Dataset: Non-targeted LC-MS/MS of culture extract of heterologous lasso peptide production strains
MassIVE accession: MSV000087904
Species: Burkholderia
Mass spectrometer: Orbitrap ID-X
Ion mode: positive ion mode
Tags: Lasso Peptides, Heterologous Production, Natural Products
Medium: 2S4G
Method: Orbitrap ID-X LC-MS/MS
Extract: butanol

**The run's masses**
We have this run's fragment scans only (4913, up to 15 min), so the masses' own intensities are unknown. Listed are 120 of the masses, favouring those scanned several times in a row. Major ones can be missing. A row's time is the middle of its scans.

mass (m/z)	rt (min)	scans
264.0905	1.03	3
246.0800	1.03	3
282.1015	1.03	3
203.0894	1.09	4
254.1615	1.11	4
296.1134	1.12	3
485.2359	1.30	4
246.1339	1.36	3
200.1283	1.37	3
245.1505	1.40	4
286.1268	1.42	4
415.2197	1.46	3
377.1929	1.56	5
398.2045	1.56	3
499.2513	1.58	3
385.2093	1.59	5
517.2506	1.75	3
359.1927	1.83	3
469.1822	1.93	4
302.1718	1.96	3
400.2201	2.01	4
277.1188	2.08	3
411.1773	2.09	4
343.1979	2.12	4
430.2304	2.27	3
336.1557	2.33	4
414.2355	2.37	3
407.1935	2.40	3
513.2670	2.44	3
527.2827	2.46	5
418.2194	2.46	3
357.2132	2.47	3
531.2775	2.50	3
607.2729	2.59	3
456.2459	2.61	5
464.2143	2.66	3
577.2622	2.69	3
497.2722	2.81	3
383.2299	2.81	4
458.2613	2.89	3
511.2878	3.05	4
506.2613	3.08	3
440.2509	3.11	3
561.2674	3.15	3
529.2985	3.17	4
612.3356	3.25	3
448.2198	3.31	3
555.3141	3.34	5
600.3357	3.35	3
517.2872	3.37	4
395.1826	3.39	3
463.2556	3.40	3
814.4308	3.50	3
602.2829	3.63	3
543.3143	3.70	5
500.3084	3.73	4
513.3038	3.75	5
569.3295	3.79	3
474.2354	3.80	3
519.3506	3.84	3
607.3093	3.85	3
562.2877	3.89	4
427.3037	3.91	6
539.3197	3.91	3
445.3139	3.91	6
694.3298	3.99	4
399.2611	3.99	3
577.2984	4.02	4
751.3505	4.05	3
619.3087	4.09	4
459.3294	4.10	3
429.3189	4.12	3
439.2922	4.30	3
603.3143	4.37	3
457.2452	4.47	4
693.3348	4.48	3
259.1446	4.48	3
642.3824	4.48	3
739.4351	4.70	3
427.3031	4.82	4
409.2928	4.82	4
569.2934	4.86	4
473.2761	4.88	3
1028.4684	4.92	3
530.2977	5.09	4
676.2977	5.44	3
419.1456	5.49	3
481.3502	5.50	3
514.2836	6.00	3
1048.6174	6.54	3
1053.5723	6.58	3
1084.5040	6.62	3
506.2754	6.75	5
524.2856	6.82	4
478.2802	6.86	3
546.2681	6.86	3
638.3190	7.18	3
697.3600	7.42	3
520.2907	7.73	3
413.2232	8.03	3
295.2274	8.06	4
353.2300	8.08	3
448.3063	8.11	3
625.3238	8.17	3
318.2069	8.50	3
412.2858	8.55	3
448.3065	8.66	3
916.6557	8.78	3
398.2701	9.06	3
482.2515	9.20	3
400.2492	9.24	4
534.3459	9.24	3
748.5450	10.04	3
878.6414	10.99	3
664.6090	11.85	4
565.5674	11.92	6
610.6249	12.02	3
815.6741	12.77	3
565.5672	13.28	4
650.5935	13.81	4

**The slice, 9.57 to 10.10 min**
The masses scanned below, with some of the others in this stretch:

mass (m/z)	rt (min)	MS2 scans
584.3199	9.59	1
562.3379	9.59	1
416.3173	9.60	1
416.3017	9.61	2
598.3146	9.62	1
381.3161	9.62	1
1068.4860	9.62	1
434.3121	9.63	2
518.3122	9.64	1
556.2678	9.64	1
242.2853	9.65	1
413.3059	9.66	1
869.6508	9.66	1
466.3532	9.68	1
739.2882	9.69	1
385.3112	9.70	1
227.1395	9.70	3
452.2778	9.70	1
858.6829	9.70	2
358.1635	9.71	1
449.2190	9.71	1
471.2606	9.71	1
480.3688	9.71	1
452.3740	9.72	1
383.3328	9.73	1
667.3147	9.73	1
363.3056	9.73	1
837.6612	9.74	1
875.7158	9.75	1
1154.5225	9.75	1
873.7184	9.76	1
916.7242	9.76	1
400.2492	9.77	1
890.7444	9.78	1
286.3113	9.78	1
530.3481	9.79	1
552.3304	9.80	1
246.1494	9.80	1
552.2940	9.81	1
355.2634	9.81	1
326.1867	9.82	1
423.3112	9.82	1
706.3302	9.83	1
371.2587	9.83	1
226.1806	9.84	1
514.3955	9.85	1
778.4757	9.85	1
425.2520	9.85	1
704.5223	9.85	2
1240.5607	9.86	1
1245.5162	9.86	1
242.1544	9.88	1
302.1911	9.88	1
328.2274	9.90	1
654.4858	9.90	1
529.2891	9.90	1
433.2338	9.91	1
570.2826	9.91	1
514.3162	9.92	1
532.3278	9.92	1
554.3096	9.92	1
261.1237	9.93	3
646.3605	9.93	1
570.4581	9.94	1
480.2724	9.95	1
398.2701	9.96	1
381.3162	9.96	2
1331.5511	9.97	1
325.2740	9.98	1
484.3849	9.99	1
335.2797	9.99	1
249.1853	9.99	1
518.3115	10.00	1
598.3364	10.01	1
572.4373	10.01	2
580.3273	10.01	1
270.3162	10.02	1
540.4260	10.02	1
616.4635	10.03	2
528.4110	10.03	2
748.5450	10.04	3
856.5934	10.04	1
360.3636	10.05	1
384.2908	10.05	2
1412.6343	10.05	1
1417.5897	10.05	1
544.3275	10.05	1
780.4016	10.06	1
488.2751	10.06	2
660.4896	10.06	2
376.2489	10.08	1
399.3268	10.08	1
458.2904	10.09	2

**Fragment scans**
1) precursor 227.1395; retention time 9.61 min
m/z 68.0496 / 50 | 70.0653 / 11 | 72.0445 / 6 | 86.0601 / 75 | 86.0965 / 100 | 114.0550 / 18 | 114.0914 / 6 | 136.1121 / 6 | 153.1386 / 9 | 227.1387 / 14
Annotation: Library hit: cyclo(L-Leu-L-4-Hyp); C11H18N2O3; [M+H]+; CC(C)CC1NC(=O)C2CC(O)CN2C1=O. Isomers are not excluded.
Peak assignments:
- 227.1387 C11H19N2O3+ (precursor)
- 153.1386 C9H17N2+
- 136.1121 C9H14N+
- 114.0914 C6H12NO+
- 114.0550 C5H8NO2+
- 86.0965 C5H12N+
- 86.0601 C4H8NO+
- 72.0445 C3H6NO+
- 70.0653 C4H8N+
- 68.0496 C4H6N+

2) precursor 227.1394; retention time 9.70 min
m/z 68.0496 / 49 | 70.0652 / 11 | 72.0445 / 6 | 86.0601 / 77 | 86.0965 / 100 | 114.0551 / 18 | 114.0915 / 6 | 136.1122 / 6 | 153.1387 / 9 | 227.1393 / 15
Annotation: cyclo(L-Leu-L-4-Hyp), C11H18N2O3, [M+H]+, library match (level 2). SMILES C1(=O)C(CC(C)C)NC(=O)C2CC(O)CN12 Isomers are not excluded. (Organic acids and derivatives > Carboxylic acids and derivatives).
Peak assignments:
- 227.1393 C11H19N2O3+ (precursor)
- 153.1387 C9H17N2+
- 136.1122 C9H14N+
- 114.0915 C6H12NO+
- 114.0551 C5H8NO2+
- 86.0965 C5H12N+
- 86.0601 C4H8NO+
- 72.0445 C3H6NO+
- 70.0652 C4H8N+
- 68.0496 C4H6N+

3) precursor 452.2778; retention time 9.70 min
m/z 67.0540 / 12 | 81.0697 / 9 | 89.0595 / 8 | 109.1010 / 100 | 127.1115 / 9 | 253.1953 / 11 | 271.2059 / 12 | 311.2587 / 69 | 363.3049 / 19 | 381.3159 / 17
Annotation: lysophosphatidylethanolamine; LPE 16:1; C21H42NO7P; [M+H]+.
Peak assignments:
- 311.2587 C19H35O3+
- 271.2059 C19H27O+
- 253.1953 C19H25+
- 127.1115 C8H15O+
- 109.1010 C8H13+
- 89.0595 C4H9O2+
- 81.0697 C6H9+
- 67.0540 C5H7+

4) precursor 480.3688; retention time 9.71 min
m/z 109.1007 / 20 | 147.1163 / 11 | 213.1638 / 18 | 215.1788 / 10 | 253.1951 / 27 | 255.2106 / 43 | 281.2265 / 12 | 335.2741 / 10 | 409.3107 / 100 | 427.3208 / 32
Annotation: Level 3: related to the [M+NH4]+ ion of trihydroxycholestanoic acid, CC(CCCC(C)C1CCC2C3C(O)CC4CC(O)CCC4(C)C3CC(O)C12C)C(=O)O, with +C (+12.0000 Da). Ion C28H50NO5+, neutral C28H46O5. Treat the relationship as a lead only.
Peak assignments:
- 427.3208 C28H43O3+
- 409.3107 C28H41O2+
- 255.2106 C19H27+
- 253.1951 C19H25+
- 215.1788 C16H23+
- 213.1638 C16H21+
- 147.1163 C11H15+
- 109.1007 C8H13+

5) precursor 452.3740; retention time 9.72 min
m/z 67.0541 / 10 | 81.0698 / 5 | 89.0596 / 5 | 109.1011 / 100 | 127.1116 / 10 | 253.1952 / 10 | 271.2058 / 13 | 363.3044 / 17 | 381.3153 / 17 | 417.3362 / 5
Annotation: Ion C27H50NO4+, likely [M+NH4]+ of C27H46O4; structure open.
Peak assignments:
- 417.3362 C27H45O3+
- 381.3153 C27H41O+
- 363.3044 C27H39+
- 127.1116 C8H15O+
- 109.1011 C8H13+
- 81.0698 C6H9+
- 67.0541 C5H7+

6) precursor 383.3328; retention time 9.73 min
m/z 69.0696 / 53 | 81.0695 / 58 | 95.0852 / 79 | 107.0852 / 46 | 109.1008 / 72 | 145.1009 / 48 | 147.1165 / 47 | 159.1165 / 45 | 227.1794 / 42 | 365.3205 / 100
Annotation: Composition C27H43O+; not identified further. Likely class: Steroids and steroid derivatives.
Peak assignments:
- 365.3205 C27H41+
- 227.1794 C17H23+
- 159.1165 C12H15+
- 147.1165 C11H15+
- 145.1009 C11H13+
- 109.1008 C8H13+
- 107.0852 C8H11+
- 95.0852 C7H11+
- 81.0695 C6H9+
- 69.0696 C5H9+

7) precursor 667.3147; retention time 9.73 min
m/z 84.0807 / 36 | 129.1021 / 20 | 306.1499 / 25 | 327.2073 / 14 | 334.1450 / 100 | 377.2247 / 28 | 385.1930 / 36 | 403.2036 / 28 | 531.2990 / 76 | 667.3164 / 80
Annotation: Low-mass fragments fit 129.1021 C6H13N2O+, 84.0807 C5H10N+. Often a marker: 84.0807 (lysine or pipecolate immonium); isomers are possible. Candidate ion formulas, none certain: C41H44N2NaO5+, score 0.44. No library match.

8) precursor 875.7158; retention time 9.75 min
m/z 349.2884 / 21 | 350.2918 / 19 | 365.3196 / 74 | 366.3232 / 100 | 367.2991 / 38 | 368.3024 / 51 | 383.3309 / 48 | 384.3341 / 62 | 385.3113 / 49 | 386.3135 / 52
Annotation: Ion formula probably C54H97O8+. What was isolated is the M+2 isotope of that ion.

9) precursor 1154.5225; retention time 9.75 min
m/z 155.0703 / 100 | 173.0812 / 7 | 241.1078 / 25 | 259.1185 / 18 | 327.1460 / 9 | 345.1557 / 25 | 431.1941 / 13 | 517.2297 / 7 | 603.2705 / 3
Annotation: Ion C52H84NO27+, likely [M+NH4]+ of C52H80O27; structure open.
Chance of each structure for C52H80O27 [M+NH4]+:
- 0.19 CC(O)CC(=O)OC(C)CC(=O)OC(C)CC(=O)OC(C)CC(=O)OC(C)CC(=O)OC(C)CC(=O)OC(C)CC(=O)OC(C)CC(=O)OC(C)CC(=O)OC(C)CC(=O)OC(C)CC(=O)OC(C)CC(=O)OC(C)CC(=O)O (in silico)
- 0.81 something else
Peak assignments:
- 517.2297 C24H37O12+
- 431.1941 C23H29NO7+•
- 345.1557 C16H25O8+
- 259.1185 C12H19O6+
- 241.1078 C12H17O5+
- 173.0812 C8H13O4+
- 155.0703 C8H11O3+

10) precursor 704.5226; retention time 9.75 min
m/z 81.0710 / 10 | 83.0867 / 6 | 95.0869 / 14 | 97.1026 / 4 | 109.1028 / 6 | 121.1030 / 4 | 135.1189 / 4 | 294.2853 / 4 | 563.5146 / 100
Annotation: Composition C38H75NO8P+; not identified further. Likely class: Glycerophospholipids.
Peak assignments:
- 563.5146 C33H72O4P+

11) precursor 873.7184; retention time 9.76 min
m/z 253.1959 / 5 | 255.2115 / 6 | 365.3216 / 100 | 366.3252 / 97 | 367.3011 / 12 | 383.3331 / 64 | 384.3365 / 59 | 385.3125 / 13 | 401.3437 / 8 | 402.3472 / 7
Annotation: Composition C54H97O8+; not identified further.

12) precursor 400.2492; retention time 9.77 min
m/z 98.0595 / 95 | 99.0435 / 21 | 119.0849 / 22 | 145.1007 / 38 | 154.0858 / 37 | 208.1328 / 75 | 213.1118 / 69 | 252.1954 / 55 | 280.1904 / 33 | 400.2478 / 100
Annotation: Composition C24H34NO4+; not identified further.
Chance of each structure for C24H35NO5 [M+H-H2O]+:
- 0.13 CC(C=CC1CC(C)=CC(=O)O1)=CCC1OC(C)C(NC(=O)C=CC(C)O)CC1C (in silico)
- 0.07 CC(C=C=C1CC2(CCO1)CO2)=CCC1OC(C)C(NC(=O)C=CC(C)O)CC1C
- 0.80 something else
Peak assignments:
- 400.2478 C24H34NO4+ (precursor)
- 280.1904 C16H26NO3+
- 252.1954 C15H26NO2+
- 213.1118 C11H17O4+
- 208.1328 C12H18NO2+
- 154.0858 C8H12NO2+
- 145.1007 C11H13+
- 119.0849 C9H11+
- 99.0435 C5H7O2+
- 98.0595 C5H8NO+

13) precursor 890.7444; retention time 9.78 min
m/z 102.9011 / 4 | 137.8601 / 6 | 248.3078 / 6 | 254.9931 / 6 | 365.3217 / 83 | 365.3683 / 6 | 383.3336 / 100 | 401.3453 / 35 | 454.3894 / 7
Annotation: Composition C54H100NO8+; not identified further. Another ion of the same compound would help confirm this.

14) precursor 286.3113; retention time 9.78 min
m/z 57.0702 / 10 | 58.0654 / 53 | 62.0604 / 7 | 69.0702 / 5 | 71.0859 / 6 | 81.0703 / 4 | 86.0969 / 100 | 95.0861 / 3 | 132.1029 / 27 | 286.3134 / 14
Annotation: Ion formula probably C18H40NO+.
Peak assignments:
- 286.3134 C18H40NO+ (precursor)
- 86.0969 C5H12N+
- 71.0859 C5H11+
- 69.0702 C5H9+
- 62.0604 C2H8NO+
- 58.0654 C3H8N+
- 57.0702 C4H9+

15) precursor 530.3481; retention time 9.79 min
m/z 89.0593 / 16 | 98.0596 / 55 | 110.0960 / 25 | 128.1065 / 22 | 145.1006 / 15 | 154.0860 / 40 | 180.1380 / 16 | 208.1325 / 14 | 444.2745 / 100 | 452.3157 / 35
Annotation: Composition C31H48NO6+; not identified further.
Peak assignments:
- 452.3157 C29H42NO3+
- 444.2745 C26H38NO5+
- 208.1325 C12H18NO2+
- 180.1380 C11H18NO+
- 154.0860 C8H12NO2+
- 145.1006 C11H13+
- 128.1065 C7H14NO+
- 110.0960 C7H12N+
- 98.0596 C5H8NO+

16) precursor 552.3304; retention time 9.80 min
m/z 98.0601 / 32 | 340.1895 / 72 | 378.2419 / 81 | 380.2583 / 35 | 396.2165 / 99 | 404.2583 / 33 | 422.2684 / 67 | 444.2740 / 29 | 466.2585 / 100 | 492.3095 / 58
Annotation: Composition C31H47NNaO6+; not identified further. Another ion of the same compound would help confirm this.
Peak assignments:
- 492.3095 C29H43NNaO4+
- 396.2165 C24H30NO4+
- 380.2583 C25H34NO2+
- 98.0601 C5H8NO+

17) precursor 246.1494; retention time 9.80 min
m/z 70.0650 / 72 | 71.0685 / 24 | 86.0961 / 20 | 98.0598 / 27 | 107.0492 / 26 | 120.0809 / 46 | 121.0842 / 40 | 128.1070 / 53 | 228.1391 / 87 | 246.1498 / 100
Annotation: Ion formula probably C15H20NO2+.
Peak assignments:
- 246.1498 C15H20NO2+ (precursor)
- 228.1391 C15H18NO+
- 128.1070 C7H14NO+
- 120.0809 C8H10N+
- 107.0492 C7H7O+
- 98.0598 C5H8NO+
- 86.0961 C5H12N+
- 70.0650 C4H8N+

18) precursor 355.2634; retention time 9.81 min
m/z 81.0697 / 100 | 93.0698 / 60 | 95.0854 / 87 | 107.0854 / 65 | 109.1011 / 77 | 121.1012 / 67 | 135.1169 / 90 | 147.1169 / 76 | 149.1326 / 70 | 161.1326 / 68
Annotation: Composition C24H35O2+; not identified further. Likely class: Steroids and steroid derivatives.
Peak assignments:
- 161.1326 C12H17+
- 149.1326 C11H17+
- 147.1169 C11H15+
- 135.1169 C10H15+
- 121.1012 C9H13+
- 109.1011 C8H13+
- 107.0854 C8H11+
- 95.0854 C7H11+
- 93.0698 C7H9+
- 81.0697 C6H9+

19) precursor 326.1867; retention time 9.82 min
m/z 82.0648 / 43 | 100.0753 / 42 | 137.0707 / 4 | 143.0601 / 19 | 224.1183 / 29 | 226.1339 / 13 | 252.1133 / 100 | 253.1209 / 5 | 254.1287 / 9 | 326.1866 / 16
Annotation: Ion C19H24N3O2+, likely [M+H]+ of C19H23N3O2; structure open.
Peak assignments:
- 326.1866 C19H24N3O2+ (precursor)
- 254.1287 C15H16N3O+
- 252.1133 C15H14N3O+
- 226.1339 C14H16N3+
- 224.1183 C14H14N3+
- 143.0601 C9H7N2+
- 137.0707 C7H9N2O+
- 100.0753 C5H10NO+
- 82.0648 C5H8N+

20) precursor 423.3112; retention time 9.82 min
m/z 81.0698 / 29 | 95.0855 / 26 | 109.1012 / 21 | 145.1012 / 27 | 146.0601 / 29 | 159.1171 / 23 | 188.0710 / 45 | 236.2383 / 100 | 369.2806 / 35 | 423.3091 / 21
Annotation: Ion C25H43O5+, likely [M+H]+ of C25H42O5; structure open. Likely class: Steroids and steroid derivatives.
Peak assignments:
- 423.3091 C25H43O5+ (precursor)
- 159.1171 C12H15+
- 145.1012 C11H13+
- 109.1012 C8H13+
- 95.0855 C7H11+
- 81.0698 C6H9+

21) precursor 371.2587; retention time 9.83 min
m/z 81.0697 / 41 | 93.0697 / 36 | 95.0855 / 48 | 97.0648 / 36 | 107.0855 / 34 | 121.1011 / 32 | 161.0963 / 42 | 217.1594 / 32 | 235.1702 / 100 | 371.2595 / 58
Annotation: Likely 3-oxochola-4,6-dien-24-oate, CC(CCC(=O)O)C1CCC2C3C=CC4=CC(=O)CCC4(C)C3CCC12C (C24H34O3, [M+H]+). Likely class: Steroids and steroid derivatives.
Chance of each structure for C24H34O3 [M+H]+:
- 0.86 3-oxochola-4,6-dien-24-oate, CC(CCC(=O)O)C1CCC2C3C=CC4=CC(=O)CCC4(C)C3CCC12C
- 0.14 something else
Peak assignments:
- 371.2595 C24H35O3+ (precursor)
- 235.1702 C15H23O2+
- 217.1594 C15H21O+
- 161.0963 C11H13O+
- 121.1011 C9H13+
- 107.0855 C8H11+
- 97.0648 C6H9O+
- 95.0855 C7H11+
- 93.0697 C7H9+
- 81.0697 C6H9+

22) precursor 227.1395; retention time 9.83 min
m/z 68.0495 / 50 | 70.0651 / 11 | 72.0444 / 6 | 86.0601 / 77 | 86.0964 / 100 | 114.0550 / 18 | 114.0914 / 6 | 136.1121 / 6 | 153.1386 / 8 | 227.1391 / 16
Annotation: [M+H]+ of C11H18N2O3. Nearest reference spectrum cyclo(L-Leu-L-4-Hyp), CC(C)CC1NC(=O)C2CC(O)CN2C1=O; the fit is partial, so an isomer is as likely. Belongs to Carboxylic acids and derivatives.
Peak assignments:
- 227.1391 C11H19N2O3+ (precursor)
- 153.1386 C9H17N2+
- 136.1121 C9H14N+
- 114.0914 C6H12NO+
- 114.0550 C5H8NO2+
- 86.0964 C5H12N+
- 86.0601 C4H8NO+
- 72.0444 C3H6NO+
- 70.0651 C4H8N+
- 68.0495 C4H6N+

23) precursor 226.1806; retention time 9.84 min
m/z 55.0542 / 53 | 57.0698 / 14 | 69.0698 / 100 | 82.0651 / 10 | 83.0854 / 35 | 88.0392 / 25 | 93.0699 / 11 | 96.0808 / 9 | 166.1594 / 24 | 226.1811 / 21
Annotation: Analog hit: Azacyclotridecan-2-one | O=C1CCCCCCCCCCCN1 | [M+H]+ | delta +27.9949 | +CO. Formula C13H23NO2, [M+H]+. Treat the relationship as a lead only.
Peak assignments:
- 226.1811 C13H24NO2+ (precursor)
- 96.0808 C6H10N+
- 93.0699 C7H9+
- 88.0392 C3H6NO2+
- 83.0854 C6H11+
- 82.0651 C5H8N+
- 69.0698 C5H9+
- 57.0698 C4H9+
- 55.0542 C4H7+

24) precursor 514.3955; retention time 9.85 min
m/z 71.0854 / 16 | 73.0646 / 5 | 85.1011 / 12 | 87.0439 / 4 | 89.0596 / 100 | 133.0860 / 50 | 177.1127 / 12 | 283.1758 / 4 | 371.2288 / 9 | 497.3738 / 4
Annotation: Ion C25H56NO9+, likely [M+NH4]+ of C25H52O9; structure open. Likely class: Organooxygen compounds.
Chance of each structure for C25H52O9 [M+NH4]+:
- 0.46 CCCCCCCCCOCCOCCOCCOCCOCCOCCOCCOCCO
- 0.03 CC(C)CCCCCCOCCOCCOCCOCCOCCOCCOCCOCCO (in silico)
- 0.51 something else
Peak assignments:
- 371.2288 C16H35O9+
- 177.1127 C8H17O4+
- 133.0860 C6H13O3+
- 89.0596 C4H9O2+
- 87.0439 C4H7O2+
- 85.1011 C6H13+
- 73.0646 C4H9O+
- 71.0854 C5H11+

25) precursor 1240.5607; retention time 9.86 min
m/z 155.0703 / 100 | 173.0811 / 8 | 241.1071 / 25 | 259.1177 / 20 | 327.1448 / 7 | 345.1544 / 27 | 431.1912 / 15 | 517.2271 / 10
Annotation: Ion C56H90NO29+, likely [M+NH4]+ of C56H86O29; structure open. Likely class: Carboxylic acids and derivatives.
Chance of each structure for C56H86O29 [M+NH4]+:
- 0.21 CC(O)CC(=O)OC(C)CC(=O)OC(C)CC(=O)OC(C)CC(=O)OC(C)CC(=O)OC(C)CC(=O)OC(C)CC(=O)OC(C)CC(=O)OC(C)CC(=O)OC(C)CC(=O)OC(C)CC(=O)OC(C)CC(=O)OC(C)CC(=O)OC(C)CC(=O)O (in silico)
- 0.79 something else
Peak assignments:
- 517.2271 C24H37O12+
- 431.1912 C20H31O10+
- 345.1544 C16H25O8+
- 327.1448 C16H23O7+
- 259.1177 C12H19O6+
- 241.1071 C12H17O5+
- 173.0811 C8H13O4+
- 155.0703 C8H11O3+

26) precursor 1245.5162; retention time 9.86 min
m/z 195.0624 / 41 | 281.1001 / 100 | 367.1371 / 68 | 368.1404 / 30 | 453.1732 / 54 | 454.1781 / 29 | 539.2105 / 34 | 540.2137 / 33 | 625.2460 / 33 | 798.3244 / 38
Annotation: Elutes with scan 25, and together they fit one molecule, C56H86O29, as [M+NH4]+ there and [M+Na]+ here. The ion is then C56H86NaO29+.
Chance of each structure for C56H86O29 [M+Na]+:
- 0.22 CC(O)CC(=O)OC(C)CC(=O)OC(C)CC(=O)OC(C)CC(=O)OC(C)CC(=O)OC(C)CC(=O)OC(C)CC(=O)OC(C)CC(=O)OC(C)CC(=O)OC(C)CC(=O)OC(C)CC(=O)OC(C)CC(=O)OC(C)CC(=O)OC(C)CC(=O)O (in silico)
- 0.78 something else
Peak assignments:
- 454.1781 C29H26O5+•
- 453.1732 C20H30NaO10+
- 367.1371 C16H24NaO8+
- 281.1001 C12H18NaO6+
- 195.0624 C8H12NaO4+

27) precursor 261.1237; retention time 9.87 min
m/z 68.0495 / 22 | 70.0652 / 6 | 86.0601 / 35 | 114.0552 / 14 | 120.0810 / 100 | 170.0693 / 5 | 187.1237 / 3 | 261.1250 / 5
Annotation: C14H16N2O3, [M+H]+: cyclo(Phe-4-Hyp) or an isomer (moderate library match). O=C1NC(Cc2ccccc2)C(=O)N2CC(O)CC12. Belongs to Organic acids and derivatives > Carboxylic acids and derivatives.
Peak assignments:
- 261.1250 C14H17N2O3+ (precursor)
- 187.1237 C12H15N2+
- 120.0810 C8H10N+
- 114.0552 C5H8NO2+
- 86.0601 C4H8NO+
- 70.0652 C4H8N+
- 68.0495 C4H6N+

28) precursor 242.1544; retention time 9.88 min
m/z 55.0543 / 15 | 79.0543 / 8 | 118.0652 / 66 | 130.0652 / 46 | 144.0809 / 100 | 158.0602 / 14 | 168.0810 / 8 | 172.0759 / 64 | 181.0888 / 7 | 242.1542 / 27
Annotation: Composition C16H20NO+; not identified further.
Peak assignments:
- 242.1542 C16H20NO+ (precursor)
- 172.0759 C11H10NO+
- 168.0810 C12H10N+
- 158.0602 C10H8NO+
- 144.0809 C10H10N+
- 130.0652 C9H8N+
- 118.0652 C8H8N+
- 79.0543 C6H7+
- 55.0543 C4H7+

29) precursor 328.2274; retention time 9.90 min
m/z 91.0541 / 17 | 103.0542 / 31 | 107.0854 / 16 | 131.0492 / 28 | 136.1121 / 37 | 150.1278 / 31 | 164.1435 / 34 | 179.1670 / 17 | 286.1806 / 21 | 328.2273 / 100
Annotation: Ion C21H30NO2+, likely [M+H]+ of C21H29NO2; structure open. Likely class: Carboxylic acids and derivatives.
Peak assignments:
- 328.2273 C21H30NO2+ (precursor)
- 286.1806 C18H24NO2+
- 164.1435 C11H18N+
- 150.1278 C10H16N+
- 136.1121 C9H14N+
- 131.0492 C9H7O+
- 107.0854 C8H11+
- 103.0542 C8H7+
- 91.0541 C7H7+

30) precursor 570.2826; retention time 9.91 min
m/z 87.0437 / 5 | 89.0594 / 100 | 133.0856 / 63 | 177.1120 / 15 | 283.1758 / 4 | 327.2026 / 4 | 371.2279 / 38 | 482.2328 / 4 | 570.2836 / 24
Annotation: Ion formula probably C30H45KNO7+. Another ion of the same compound would help confirm this.
Peak assignments:
- 570.2836 C30H45KNO7+ (precursor)
- 87.0437 C4H7O2+

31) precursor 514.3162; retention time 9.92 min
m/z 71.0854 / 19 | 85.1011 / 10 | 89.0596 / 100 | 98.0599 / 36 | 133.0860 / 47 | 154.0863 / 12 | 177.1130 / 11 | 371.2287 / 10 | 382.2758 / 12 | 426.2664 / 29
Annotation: Composition C30H44NO6+; not identified further. Another ion of the same compound would help confirm this.
Peak assignments:
- 154.0863 C8H12NO2+
- 98.0599 C5H8NO+
- 85.1011 C6H13+
- 71.0854 C5H11+

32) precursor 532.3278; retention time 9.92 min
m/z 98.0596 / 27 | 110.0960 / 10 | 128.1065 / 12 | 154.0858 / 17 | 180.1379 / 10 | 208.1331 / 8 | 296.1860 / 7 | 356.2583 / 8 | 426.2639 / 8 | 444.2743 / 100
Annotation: Composition C30H46NO7+; not identified further.
Peak assignments:
- 444.2743 C26H38NO5+
- 426.2639 C26H36NO4+
- 356.2583 C23H34NO2+
- 296.1860 C16H26NO4+
- 208.1331 C12H18NO2+
- 180.1379 C11H18NO+
- 154.0858 C8H12NO2+
- 128.1065 C7H14NO+
- 110.0960 C7H12N+
- 98.0596 C5H8NO+

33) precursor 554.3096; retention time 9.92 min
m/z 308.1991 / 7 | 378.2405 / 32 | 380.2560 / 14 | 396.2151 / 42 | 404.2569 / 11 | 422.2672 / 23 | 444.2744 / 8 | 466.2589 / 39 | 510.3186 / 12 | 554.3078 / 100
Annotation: Composition C30H45NNaO7+; not identified further. Another ion of the same compound would help confirm this.
Peak assignments:
- 554.3078 C30H45NNaO7+ (precursor)
- 510.3186 C29H45NNaO5+
- 466.2589 C28H36NO5+
- 444.2744 C26H38NO5+
- 422.2672 C25H37NNaO3+
- 404.2569 C25H35NNaO2+
- 396.2151 C22H31NNaO4+
- 380.2560 C23H35NNaO2+
- 378.2405 C23H33NNaO2+
- 308.1991 C19H27NNaO+

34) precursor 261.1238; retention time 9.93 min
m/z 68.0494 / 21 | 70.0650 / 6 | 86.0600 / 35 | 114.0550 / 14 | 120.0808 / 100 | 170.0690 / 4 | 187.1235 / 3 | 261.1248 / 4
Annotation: Composition C14H17N2O3+; not identified further. Likely class: Carboxylic acids and derivatives.
Peak assignments:
- 261.1248 C14H17N2O3+ (precursor)
- 120.0808 C8H10N+
- 114.0550 C5H8NO2+
- 86.0600 C4H8NO+
- 70.0650 C4H8N+
- 68.0494 C4H6N+

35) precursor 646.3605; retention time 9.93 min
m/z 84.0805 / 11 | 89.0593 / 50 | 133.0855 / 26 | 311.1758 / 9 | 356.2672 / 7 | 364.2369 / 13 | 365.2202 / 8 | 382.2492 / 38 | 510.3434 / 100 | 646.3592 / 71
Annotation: Low-mass fragments fit 89.0593 C4H9O2+, 84.0805 C5H10N+. Often a marker: 89.0593 (polyethylene glycol unit); isomers are possible. Formula: undetermined. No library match.

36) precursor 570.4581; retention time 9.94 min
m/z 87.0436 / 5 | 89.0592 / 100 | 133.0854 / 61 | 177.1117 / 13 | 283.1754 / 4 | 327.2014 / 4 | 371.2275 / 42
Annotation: Ion C29H64NO9+, likely [M+NH4]+ of C29H60O9; structure open. Likely class: Organooxygen compounds.
Chance of each structure for C29H60O9 [M+NH4]+:
- 0.26 CCCCCCCCCCCC(C)OCCOCCOCCOCCOCCOCCOCCOCCO
- 0.14 CCCCCCCCCCCCCOCCOCCOCCOCCOCCOCCOCCOCCO
- 0.04 CCCCCCCCCCC(CC)OCCOCCOCCOCCOCCOCCOCCOCCO (in silico)
- 0.03 CCCCCCC(CCCCCC)OCCOCCOCCOCCOCCOCCOCCOCCO (in silico)
- 0.53 something else
Peak assignments:
- 371.2275 C16H35O9+
- 177.1117 C8H17O4+
- 133.0854 C6H13O3+
- 89.0592 C4H9O2+
- 87.0436 C4H7O2+

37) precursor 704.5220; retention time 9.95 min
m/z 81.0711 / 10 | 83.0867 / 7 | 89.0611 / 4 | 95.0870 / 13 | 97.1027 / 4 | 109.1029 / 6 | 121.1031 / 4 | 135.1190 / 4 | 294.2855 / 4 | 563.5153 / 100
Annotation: Composition C38H75NO8P+; not identified further. Likely class: Glycerophospholipids.
Peak assignments:
- 563.5153 C33H72O4P+

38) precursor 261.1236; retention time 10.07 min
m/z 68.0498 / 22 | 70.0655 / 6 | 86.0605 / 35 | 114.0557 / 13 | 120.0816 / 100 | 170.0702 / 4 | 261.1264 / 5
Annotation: Ion C14H17N2O3+, likely [M+H]+ of C14H16N2O3; structure open. Likely class: Carboxylic acids and derivatives.
Peak assignments:
- 261.1264 C14H17N2O3+ (precursor)
- 120.0816 C8H10N+
- 114.0557 C5H8NO2+
- 86.0605 C4H8NO+
- 70.0655 C4H8N+
- 68.0498 C4H6N+

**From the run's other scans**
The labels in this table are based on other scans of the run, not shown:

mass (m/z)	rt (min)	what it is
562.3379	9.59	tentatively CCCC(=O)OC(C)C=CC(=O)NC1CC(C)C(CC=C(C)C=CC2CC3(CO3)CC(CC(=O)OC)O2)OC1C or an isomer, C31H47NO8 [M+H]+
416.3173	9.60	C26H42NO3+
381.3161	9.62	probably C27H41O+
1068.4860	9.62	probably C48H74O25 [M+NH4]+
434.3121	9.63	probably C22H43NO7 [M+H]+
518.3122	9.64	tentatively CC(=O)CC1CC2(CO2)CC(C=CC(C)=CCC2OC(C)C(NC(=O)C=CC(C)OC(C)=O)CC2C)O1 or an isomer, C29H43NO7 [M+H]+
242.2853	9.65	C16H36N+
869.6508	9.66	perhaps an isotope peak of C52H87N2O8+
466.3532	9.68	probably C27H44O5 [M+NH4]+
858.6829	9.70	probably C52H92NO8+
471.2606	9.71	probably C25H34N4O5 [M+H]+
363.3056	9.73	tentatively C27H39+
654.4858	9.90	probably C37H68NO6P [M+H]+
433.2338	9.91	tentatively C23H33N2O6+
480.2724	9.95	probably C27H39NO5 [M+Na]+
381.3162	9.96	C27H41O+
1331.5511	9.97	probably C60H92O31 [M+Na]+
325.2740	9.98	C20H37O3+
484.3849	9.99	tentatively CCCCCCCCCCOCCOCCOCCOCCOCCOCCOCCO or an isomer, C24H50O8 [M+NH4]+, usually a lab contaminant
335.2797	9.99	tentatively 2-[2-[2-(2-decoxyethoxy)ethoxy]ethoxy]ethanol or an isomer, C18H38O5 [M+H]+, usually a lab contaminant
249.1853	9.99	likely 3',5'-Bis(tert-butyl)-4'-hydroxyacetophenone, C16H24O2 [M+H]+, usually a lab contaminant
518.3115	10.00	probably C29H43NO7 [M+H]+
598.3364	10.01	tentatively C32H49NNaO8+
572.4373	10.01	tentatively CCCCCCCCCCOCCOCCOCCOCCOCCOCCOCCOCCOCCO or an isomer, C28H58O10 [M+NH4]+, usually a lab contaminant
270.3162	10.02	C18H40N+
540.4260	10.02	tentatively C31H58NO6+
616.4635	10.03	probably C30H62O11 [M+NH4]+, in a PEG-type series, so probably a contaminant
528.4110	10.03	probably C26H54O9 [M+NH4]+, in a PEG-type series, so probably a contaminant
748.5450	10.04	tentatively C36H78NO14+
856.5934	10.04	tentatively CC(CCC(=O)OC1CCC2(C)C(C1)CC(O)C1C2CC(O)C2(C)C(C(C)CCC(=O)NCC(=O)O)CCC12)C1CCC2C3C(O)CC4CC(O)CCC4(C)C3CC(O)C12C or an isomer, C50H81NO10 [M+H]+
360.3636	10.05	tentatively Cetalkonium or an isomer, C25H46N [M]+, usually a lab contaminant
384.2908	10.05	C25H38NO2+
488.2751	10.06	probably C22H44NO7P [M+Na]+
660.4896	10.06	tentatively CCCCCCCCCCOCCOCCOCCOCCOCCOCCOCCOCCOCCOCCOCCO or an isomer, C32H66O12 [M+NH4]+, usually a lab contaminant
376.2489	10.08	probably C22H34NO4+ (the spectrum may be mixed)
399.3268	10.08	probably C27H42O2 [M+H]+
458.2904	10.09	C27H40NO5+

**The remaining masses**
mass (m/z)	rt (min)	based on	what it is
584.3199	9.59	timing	probably [M+Na]+ of the molecule that gives 562.3379 (C31H47NO8)
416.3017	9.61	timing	probably [M+H-H2O]+ of the molecule that gives 434.3121 (C22H43NO7)
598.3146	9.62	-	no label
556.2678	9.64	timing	probably [M+K]+ of the molecule that gives 518.3122 (C29H43NO7)
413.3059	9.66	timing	probably [M+H-2H2O]+ of the molecule that gives 466.3532 (C27H44O5)
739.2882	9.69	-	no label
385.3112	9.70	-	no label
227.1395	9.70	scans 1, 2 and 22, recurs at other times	putatively cyclo(L-Leu-L-4-Hyp) or an isomer, C11H18N2O3 [M+H]+ (perhaps background, or a peak's tail)
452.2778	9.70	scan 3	LPE 16:1, C21H42NO7P [M+H]+
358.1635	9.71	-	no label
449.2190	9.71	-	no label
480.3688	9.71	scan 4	probably C28H46O5 [M+NH4]+
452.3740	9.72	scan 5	probably C27H46O4 [M+NH4]+
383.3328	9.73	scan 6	C27H43O+
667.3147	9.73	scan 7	no label
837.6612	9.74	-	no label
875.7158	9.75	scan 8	perhaps an isotope peak of C54H97O8+
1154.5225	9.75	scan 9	probably C52H80O27 [M+NH4]+
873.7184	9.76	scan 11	probably C54H97O8+
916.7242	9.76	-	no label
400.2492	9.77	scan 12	C24H34NO4+
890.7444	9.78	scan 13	probably C54H100NO8+
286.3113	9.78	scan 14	tentatively C18H40NO+
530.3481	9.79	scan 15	C31H48NO6+
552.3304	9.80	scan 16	probably C31H47NNaO6+
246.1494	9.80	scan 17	tentatively C15H20NO2+
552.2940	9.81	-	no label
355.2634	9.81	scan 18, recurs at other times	C24H35O2+ (perhaps background, or a peak's tail)
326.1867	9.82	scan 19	probably C19H23N3O2 [M+H]+
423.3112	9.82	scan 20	probably C25H42O5 [M+H]+
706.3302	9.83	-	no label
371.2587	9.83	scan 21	likely 3-oxochola-4,6-dien-24-oate, C24H34O3 [M+H]+
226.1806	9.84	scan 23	probably C13H23NO2 [M+H]+
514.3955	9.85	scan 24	probably C25H52O9 [M+NH4]+
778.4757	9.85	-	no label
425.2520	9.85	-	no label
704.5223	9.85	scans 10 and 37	C38H75NO8P+
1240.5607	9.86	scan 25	probably C56H86O29 [M+NH4]+
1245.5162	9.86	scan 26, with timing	probably [M+Na]+ of the molecule that gives 1240.5607 (C56H86O29)
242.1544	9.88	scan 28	C16H20NO+
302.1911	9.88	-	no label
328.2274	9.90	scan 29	probably C21H29NO2 [M+H]+
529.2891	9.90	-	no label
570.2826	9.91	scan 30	tentatively C30H45KNO7+
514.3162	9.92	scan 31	probably C30H44NO6+
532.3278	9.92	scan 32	C30H46NO7+
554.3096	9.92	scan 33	probably C30H45NNaO7+
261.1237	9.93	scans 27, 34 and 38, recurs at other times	tentatively cyclo(Phe-4-Hyp) or an isomer, C14H16N2O3 [M+H]+ (perhaps background, or a peak's tail)
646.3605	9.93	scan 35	no label
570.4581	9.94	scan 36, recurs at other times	probably C29H60O9 [M+NH4]+ (perhaps background, or a peak's tail)
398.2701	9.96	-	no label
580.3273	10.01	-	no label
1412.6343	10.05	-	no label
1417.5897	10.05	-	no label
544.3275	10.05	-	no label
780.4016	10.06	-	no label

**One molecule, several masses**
- At 9.59 min, 2 masses probably come from one molecule, tentatively CCCC(=O)OC(C)C=CC(=O)NC1CC(C)C(CC=C(C)C=CC2CC3(CO3)CC(CC(=O)OC)O2)OC1C or an isomer (C31H47NO8): 562.3379 [M+H]+ and 584.3199 [M+Na]+.
- At 9.63 min, 2 masses probably come from one molecule, C22H43NO7: 434.3121 [M+H]+ and 416.3017 [M+H-H2O]+.
- At 9.64 min, 2 masses probably come from one molecule, tentatively CC(=O)CC1CC2(CO2)CC(C=CC(C)=CCC2OC(C)C(NC(=O)C=CC(C)OC(C)=O)CC2C)O1 or an isomer (C29H43NO7): 518.3122 [M+H]+ and 556.2678 [M+K]+.
- At 9.68 min, 2 masses probably come from one molecule, C27H44O5: 466.3532 [M+NH4]+ and 413.3059 [M+H-2H2O]+.
- At 9.86 min, 2 masses probably come from one molecule, C56H86O29: 1240.5607 [M+NH4]+ and 1245.5162 [M+Na]+.